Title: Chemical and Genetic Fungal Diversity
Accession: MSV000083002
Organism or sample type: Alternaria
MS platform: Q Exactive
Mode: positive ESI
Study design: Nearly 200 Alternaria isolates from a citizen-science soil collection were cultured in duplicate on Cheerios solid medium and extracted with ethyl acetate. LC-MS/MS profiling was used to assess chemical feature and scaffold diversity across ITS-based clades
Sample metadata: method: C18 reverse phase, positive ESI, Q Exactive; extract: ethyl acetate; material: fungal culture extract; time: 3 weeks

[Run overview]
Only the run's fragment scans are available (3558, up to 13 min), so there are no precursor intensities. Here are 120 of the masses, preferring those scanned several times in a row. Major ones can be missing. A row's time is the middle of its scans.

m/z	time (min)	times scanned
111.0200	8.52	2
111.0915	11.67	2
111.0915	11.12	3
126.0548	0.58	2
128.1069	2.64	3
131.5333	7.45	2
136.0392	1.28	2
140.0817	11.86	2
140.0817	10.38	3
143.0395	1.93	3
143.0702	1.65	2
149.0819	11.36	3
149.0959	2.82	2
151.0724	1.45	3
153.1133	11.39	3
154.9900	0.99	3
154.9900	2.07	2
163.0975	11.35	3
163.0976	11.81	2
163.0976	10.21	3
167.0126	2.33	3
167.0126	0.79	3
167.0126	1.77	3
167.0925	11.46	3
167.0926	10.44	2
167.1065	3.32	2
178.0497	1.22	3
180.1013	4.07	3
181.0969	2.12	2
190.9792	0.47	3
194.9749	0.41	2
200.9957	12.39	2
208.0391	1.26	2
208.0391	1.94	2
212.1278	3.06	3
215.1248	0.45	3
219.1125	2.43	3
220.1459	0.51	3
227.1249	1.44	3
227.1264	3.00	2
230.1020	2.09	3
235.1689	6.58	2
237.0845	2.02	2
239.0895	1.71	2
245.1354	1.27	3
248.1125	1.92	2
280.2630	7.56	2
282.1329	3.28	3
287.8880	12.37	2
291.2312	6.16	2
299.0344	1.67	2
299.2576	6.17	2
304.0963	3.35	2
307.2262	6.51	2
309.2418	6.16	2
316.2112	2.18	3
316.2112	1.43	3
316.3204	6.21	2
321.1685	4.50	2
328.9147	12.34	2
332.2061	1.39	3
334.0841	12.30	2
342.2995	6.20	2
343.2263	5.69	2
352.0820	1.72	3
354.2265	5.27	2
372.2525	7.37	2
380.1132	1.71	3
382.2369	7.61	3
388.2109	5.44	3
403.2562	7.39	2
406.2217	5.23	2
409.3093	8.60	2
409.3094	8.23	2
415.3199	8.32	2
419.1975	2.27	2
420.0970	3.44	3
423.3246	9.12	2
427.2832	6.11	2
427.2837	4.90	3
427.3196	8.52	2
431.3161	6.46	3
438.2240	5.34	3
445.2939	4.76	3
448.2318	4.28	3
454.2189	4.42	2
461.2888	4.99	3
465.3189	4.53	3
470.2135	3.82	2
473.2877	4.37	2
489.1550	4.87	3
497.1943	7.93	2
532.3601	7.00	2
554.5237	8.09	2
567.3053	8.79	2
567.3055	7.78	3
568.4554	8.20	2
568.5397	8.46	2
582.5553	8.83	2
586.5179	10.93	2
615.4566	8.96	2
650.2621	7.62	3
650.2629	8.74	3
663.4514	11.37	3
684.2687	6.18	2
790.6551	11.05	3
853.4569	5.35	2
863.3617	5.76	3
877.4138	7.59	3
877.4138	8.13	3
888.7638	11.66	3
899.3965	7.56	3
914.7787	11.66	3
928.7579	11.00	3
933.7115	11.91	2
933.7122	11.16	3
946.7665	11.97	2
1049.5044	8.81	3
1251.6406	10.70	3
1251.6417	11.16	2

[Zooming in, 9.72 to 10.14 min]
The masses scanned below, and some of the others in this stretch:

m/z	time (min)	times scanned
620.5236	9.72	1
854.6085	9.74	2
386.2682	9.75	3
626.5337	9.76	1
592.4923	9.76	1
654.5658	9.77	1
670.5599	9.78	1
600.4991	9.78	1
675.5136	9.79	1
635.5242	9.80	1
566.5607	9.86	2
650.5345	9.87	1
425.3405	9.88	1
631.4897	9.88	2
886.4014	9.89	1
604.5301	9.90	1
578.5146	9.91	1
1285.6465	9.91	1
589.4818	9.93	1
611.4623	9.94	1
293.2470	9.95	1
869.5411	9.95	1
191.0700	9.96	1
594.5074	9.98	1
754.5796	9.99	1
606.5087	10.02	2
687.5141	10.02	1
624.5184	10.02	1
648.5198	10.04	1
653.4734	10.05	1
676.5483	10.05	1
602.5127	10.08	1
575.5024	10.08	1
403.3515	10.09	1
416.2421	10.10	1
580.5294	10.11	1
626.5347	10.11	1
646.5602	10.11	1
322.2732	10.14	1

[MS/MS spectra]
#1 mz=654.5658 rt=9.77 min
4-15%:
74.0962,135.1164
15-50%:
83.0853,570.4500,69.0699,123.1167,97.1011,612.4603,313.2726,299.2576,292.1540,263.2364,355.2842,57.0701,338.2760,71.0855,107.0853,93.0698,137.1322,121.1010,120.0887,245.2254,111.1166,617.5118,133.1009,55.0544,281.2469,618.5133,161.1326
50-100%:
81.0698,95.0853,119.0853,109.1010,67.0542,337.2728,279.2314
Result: Best ion formula, uncertain: C39H76NO6+.
Peak formulas, by exact mass:
355.2842 = C21H39O4+
337.2728 = C21H37O3+
313.2726 = C19H37O3+
299.2576 = C18H35O3+
281.2469 = C18H33O2+
279.2314 = C18H31O2+
263.2364 = C18H31O+
245.2254 = C18H29+
161.1326 = C12H17+
137.1322 = C10H17+
135.1164 = C10H15+
133.1009 = C10H13+
123.1167 = C9H15+
121.1010 = C9H13+
119.0853 = C9H11+
111.1166 = C8H15+
109.1010 = C8H13+
107.0853 = C8H11+
97.1011 = C7H13+
95.0853 = C7H11+
93.0698 = C7H9+
83.0853 = C6H11+
81.0698 = C6H9+
71.0855 = C5H11+
69.0699 = C5H9+
67.0542 = C5H7+
57.0701 = C4H9+
55.0544 = C4H7+

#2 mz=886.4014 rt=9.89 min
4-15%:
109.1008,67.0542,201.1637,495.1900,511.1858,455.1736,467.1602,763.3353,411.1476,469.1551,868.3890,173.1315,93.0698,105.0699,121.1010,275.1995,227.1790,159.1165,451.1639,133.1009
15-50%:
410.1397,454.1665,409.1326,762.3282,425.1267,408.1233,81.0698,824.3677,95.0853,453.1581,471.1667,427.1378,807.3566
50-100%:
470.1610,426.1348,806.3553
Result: By mass alone: 159.1165 C12H15+, 133.1009 C10H13+, 121.1010 C9H13+, 109.1008 C8H13+, 105.0699 C8H9+, 95.0853 C7H11+, 93.0698 C7H9+, 81.0698 C6H9+, 67.0542 C5H7+.

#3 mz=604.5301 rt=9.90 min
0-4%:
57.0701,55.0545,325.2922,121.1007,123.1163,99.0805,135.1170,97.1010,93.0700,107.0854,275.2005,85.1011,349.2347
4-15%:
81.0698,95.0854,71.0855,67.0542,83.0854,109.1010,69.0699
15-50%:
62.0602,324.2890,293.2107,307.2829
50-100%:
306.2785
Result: Candidate ion formulas, none certain: C38H70NO4+, score 0.64. Under C38H70NO4+: peaks explained: 324.2890 C20H38NO2+, 306.2785 C20H36NO+, 293.2107 C18H29O3+, 109.1010 C8H13+, 95.0854 C7H11+, 83.0854 C6H11+, 81.0698 C6H9+, 71.0855 C5H11+, 69.0699 C5H9+, 67.0542 C5H7+.

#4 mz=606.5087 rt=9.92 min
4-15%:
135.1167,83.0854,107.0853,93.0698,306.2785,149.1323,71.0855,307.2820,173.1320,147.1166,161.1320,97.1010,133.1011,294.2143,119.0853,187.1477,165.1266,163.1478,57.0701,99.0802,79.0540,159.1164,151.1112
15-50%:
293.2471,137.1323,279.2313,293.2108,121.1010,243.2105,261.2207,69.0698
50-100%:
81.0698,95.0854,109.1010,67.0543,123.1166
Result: Best ion formula, uncertain: C37H68NO5+. This scan alone may not settle the call. Estimated probability 0.72.
Peak formulas, by exact mass:
306.2785 = C20H36NO+
293.2471 = C19H33O2+
293.2108 = C18H29O3+
279.2313 = C18H31O2+
261.2207 = C18H29O+
243.2105 = C18H27+
187.1477 = C14H19+
173.1320 = C13H17+
165.1266 = C11H17O+
163.1478 = C12H19+
161.1320 = C12H17+
159.1164 = C12H15+
151.1112 = C10H15O+
149.1323 = C11H17+
147.1166 = C11H15+
137.1323 = C10H17+
135.1167 = C10H15+
133.1011 = C10H13+
123.1166 = C9H15+
121.1010 = C9H13+
119.0853 = C9H11+
109.1010 = C8H13+
107.0853 = C8H11+
99.0802 = C6H11O+
97.1010 = C7H13+
95.0854 = C7H11+
93.0698 = C7H9+
83.0854 = C6H11+
81.0698 = C6H9+
79.0540 = C6H7+
71.0855 = C5H11+
69.0698 = C5H9+
67.0543 = C5H7+
57.0701 = C4H9+

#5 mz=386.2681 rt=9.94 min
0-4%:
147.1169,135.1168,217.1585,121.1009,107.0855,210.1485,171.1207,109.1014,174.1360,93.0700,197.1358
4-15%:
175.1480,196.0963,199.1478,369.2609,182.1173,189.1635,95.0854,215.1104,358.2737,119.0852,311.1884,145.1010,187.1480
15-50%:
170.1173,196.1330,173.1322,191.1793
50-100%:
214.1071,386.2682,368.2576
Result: C24H36NO3+; most likely C24H35NO3 as [M+H]+. No structure assigned. Estimated probability 0.92.
Peak formulas, by exact mass:
386.2682 = precursor
368.2576 = C24H34NO2+
358.2737 = C23H36NO2+
199.1478 = C15H19+
196.1330 = C11H18NO2+
196.0963 = C10H14NO3+
191.1793 = C14H23+
189.1635 = C14H21+
187.1480 = C14H19+
182.1173 = C10H16NO2+
175.1480 = C13H19+
173.1322 = C13H17+
170.1173 = C9H16NO2+
145.1010 = C11H13+
119.0852 = C9H11+
95.0854 = C7H11+

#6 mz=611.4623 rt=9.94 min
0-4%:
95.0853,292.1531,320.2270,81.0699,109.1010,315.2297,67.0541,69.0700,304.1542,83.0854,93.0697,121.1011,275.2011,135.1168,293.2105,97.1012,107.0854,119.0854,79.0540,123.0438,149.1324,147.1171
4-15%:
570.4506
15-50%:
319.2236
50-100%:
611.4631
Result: By mass alone: 109.1010 C8H13+, 95.0853 C7H11+, 81.0699 C6H9+, 69.0700 C5H9+, 67.0541 C5H7+.

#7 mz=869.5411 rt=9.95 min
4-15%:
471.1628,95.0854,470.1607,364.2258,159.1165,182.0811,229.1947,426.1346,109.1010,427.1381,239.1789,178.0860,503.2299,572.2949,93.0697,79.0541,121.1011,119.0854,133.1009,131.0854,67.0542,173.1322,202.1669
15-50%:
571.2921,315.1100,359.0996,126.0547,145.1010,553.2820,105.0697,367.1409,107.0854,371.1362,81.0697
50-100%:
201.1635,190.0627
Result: By mass alone: 173.1322 C13H17+, 159.1165 C12H15+, 145.1010 C11H13+, 133.1009 C10H13+, 131.0854 C10H11+, 126.0547 C6H8NO2+, 121.1011 C9H13+, 119.0854 C9H11+, 109.1010 C8H13+, 107.0854 C8H11+, 105.0697 C8H9+, 95.0854 C7H11+, 93.0697 C7H9+, 81.0697 C6H9+, 79.0541 C6H7+, 67.0542 C5H7+.

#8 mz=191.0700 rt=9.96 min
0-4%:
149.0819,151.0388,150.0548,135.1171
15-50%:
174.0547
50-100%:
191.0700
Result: Ion formula C11H11O3+; adduct and structure open. This scan alone may not settle the call.

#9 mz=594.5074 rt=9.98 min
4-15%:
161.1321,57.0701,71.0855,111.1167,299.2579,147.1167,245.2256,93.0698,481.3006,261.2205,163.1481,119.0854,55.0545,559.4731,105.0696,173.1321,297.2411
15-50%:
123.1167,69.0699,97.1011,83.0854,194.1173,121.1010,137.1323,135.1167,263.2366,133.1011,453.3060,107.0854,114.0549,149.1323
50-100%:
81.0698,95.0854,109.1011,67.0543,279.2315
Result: Best ion formula, uncertain: C36H68NO5+. Estimated probability 0.88.
Peak formulas, by exact mass:
559.4731 = C36H63O4+
299.2579 = C18H35O3+
297.2411 = C18H33O3+
279.2315 = C18H31O2+
263.2366 = C18H31O+
261.2205 = C18H29O+
245.2256 = C18H29+
194.1173 = C11H16NO2+
173.1321 = C13H17+
163.1481 = C12H19+
161.1321 = C12H17+
149.1323 = C11H17+
147.1167 = C11H15+
137.1323 = C10H17+
135.1167 = C10H15+
133.1011 = C10H13+
123.1167 = C9H15+
121.1010 = C9H13+
119.0854 = C9H11+
111.1167 = C8H15+
109.1011 = C8H13+
107.0854 = C8H11+
105.0696 = C8H9+
97.1011 = C7H13+
95.0854 = C7H11+
93.0698 = C7H9+
83.0854 = C6H11+
81.0698 = C6H9+
71.0855 = C5H11+
69.0699 = C5H9+
67.0543 = C5H7+
57.0701 = C4H9+
55.0545 = C4H7+

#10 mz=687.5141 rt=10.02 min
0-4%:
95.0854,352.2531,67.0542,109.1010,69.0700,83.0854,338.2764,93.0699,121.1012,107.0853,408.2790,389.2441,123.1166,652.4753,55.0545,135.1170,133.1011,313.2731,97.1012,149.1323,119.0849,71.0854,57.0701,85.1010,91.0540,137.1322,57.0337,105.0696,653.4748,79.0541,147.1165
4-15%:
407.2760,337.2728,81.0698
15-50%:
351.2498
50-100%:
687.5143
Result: C40H72NaO7+; most likely C40H72O7 as [M+Na]+. No structure assigned. This ion alone may not settle the call. Estimated probability 0.90.
Peak formulas, by exact mass:
687.5143 = precursor
407.2760 = C22H40NaO5+
351.2498 = C19H36NaO4+
337.2728 = C21H37O3+
121.1012 = C9H13+
109.1010 = C8H13+
107.0853 = C8H11+
95.0854 = C7H11+
93.0699 = C7H9+
83.0854 = C6H11+
81.0698 = C6H9+
69.0700 = C5H9+
67.0542 = C5H7+

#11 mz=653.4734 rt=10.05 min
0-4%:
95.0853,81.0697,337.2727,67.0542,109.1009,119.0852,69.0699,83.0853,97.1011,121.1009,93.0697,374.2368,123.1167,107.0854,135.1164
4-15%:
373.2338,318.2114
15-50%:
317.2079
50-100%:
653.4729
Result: C39H66NaO6+; most likely C39H66O6 as [M+Na]+. No structure assigned. Estimated probability 0.76.
Peak formulas, by exact mass:
653.4729 = precursor
373.2338 = C21H34NaO4+
337.2727 = C21H37O3+
317.2079 = C18H30NaO3+
119.0852 = C9H11+
109.1009 = C8H13+
95.0853 = C7H11+
83.0853 = C6H11+
81.0697 = C6H9+
69.0699 = C5H9+
67.0542 = C5H7+

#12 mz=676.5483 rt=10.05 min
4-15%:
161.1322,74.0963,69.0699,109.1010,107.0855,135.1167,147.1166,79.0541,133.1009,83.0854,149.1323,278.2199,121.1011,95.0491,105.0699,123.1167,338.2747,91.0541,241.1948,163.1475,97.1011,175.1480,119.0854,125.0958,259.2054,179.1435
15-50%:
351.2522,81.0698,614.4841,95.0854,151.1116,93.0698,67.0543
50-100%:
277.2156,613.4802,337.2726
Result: Candidate ion formulas, none certain: C41H74NO6+, score 0.54. Under C41H74NO6+: fragments: 613.4802 C39H65O5+, 351.2522 C21H35O4+, 337.2726 C21H37O3+, 277.2156 C18H29O2+, 259.2054 C18H27O+, 241.1948 C18H25+, 179.1435 C12H19O+, 175.1480 C13H19+, 163.1475 C12H19+, 161.1322 C12H17+, 151.1116 C10H15O+, 149.1323 C11H17+, 147.1166 C11H15+, 135.1167 C10H15+, 133.1009 C10H13+, 125.0958 C8H13O+, 123.1167 C9H15+, 121.1011 C9H13+, 119.0854 C9H11+, 109.1010 C8H13+, 107.0855 C8H11+, 105.0699 C8H9+, 97.1011 C7H13+, 95.0854 C7H11+, 95.0491 C6H7O+, 93.0698 C7H9+, 91.0541 C7H7+, 83.0854 C6H11+, 81.0698 C6H9+, 79.0541 C6H7+, 69.0699 C5H9+, 67.0543 C5H7+.

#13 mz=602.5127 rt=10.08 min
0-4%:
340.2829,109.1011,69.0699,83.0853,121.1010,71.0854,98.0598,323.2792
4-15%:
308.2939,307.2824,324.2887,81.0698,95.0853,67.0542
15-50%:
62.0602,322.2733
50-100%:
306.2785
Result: Best ion formula, uncertain: C38H68NO4+. This scan alone may not settle the call. Estimated probability 0.77.
Peak formulas, by exact mass:
324.2887 = C20H38NO2+
322.2733 = C20H36NO2+
308.2939 = C20H38NO+
306.2785 = C20H36NO+
95.0853 = C7H11+
81.0698 = C6H9+
67.0542 = C5H7+
62.0602 = C2H8NO+

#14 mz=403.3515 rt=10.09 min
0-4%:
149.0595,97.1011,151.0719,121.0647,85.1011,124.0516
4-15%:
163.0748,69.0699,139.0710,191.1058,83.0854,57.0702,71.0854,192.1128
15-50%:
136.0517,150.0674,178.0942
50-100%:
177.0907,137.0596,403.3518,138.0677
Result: By mass alone: 137.0596 C8H9O2+, 83.0854 C6H11+, 71.0854 C5H11+, 69.0699 C5H9+, 57.0702 C4H9+. Candidate ion formulas, none certain: C22H47N2O4+, score 0.32.

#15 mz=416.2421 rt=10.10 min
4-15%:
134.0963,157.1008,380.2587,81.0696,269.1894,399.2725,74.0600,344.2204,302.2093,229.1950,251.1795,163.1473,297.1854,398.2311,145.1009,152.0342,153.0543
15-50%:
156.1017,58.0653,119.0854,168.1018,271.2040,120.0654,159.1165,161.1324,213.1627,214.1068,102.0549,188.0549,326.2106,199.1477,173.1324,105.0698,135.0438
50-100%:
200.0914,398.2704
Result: C24H34NO5+; most likely C24H33NO5 as [M+H]+. No structure assigned. Estimated probability 0.79.
Peak formulas, by exact mass:
398.2311 = C24H32NO4+
344.2204 = C21H30NO3+
326.2106 = C21H28NO2+
297.1854 = C20H25O2+
269.1894 = C19H25O+
251.1795 = C19H23+
229.1950 = C17H25+
214.1068 = C10H16NO4+
213.1627 = C16H21+
200.0914 = C9H14NO4+
199.1477 = C15H19+
188.0549 = C7H10NO5+
173.1324 = C13H17+
168.1018 = C9H14NO2+
163.1473 = C12H19+
161.1324 = C12H17+
159.1165 = C12H15+
157.1008 = C12H13+
156.1017 = C8H14NO2+
153.0543 = C8H9O3+
152.0342 = C7H6NO3+
145.1009 = C11H13+
135.0438 = C8H7O2+
134.0963 = C9H12N+
120.0654 = C4H10NO3+
119.0854 = C9H11+
105.0698 = C8H9+
102.0549 = C4H8NO2+
81.0696 = C6H9+
74.0600 = C3H8NO+
58.0653 = C3H8N+

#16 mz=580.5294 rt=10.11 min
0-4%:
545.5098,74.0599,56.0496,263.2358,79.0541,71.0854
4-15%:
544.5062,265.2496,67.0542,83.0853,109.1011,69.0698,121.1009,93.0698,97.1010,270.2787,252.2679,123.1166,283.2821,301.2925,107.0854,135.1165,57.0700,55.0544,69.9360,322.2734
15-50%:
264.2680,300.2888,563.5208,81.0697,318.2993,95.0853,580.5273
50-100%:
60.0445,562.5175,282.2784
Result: Tentatively the lipid Cer 36:2;O3 (C36H69NO4, [M+H]+). Estimated probability 0.51.
Peak formulas, by exact mass:
580.5273 = precursor
562.5175 = C36H68NO3+
544.5062 = C36H66NO2+
322.2734 = C20H36NO2+
318.2993 = C18H40NO3+
300.2888 = C18H38NO2+
282.2784 = C18H36NO+
270.2787 = C17H36NO+
264.2680 = C18H34N+
252.2679 = C17H34N+
135.1165 = C10H15+
123.1166 = C9H15+
121.1009 = C9H13+
109.1011 = C8H13+
107.0854 = C8H11+
97.1010 = C7H13+
95.0853 = C7H11+
93.0698 = C7H9+
83.0853 = C6H11+
81.0697 = C6H9+
69.0698 = C5H9+
67.0542 = C5H7+
60.0445 = C2H6NO+
57.0700 = C4H9+
55.0544 = C4H7+

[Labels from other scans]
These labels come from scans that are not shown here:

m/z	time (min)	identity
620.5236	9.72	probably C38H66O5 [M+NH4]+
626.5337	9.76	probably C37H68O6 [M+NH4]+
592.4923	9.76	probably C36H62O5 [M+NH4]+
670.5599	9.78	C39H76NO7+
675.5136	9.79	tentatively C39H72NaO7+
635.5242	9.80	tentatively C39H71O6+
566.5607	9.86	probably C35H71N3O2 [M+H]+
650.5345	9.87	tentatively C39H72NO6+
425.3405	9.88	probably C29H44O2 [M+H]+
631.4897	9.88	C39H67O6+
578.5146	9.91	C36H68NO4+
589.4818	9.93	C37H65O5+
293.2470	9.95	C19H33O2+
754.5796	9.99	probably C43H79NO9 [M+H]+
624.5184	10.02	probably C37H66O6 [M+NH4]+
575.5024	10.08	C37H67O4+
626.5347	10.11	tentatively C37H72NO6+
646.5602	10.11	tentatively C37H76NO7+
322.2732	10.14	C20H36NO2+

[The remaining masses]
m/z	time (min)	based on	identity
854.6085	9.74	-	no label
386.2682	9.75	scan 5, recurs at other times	probably C24H35NO3 [M+H]+ (perhaps background, or a peak's tail)
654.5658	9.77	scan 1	tentatively C39H76NO6+
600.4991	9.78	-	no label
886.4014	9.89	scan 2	no label
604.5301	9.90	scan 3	no label
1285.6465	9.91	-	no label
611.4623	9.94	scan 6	no label
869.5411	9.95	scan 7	no label
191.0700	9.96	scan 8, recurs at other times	probably C11H11O3+ (perhaps background, or a peak's tail)
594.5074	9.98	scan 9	tentatively C36H68NO5+
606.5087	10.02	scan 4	tentatively C37H68NO5+
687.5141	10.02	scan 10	probably C40H72O7 [M+Na]+
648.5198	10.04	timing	probably [M+NH4]+ of the molecule that gives 653.4734 (C39H66O6)
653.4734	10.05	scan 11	probably C39H66O6 [M+Na]+
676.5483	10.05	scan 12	no label
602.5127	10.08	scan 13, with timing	tentatively C38H68NO4+, though it may just be [M+Na]+ of the molecule that gives 580.5294 (tentatively Cer 36:2;O3)
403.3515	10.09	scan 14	no label
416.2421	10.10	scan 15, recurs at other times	probably C24H33NO5 [M+H]+ (perhaps background, or a peak's tail)
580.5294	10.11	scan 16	tentatively Cer 36:2;O3, C36H69NO4 [M+H]+

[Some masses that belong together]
- At 10.05 min, 2 masses probably come from one molecule, C39H66O6: 653.4734 [M+Na]+ and 648.5198 [M+NH4]+.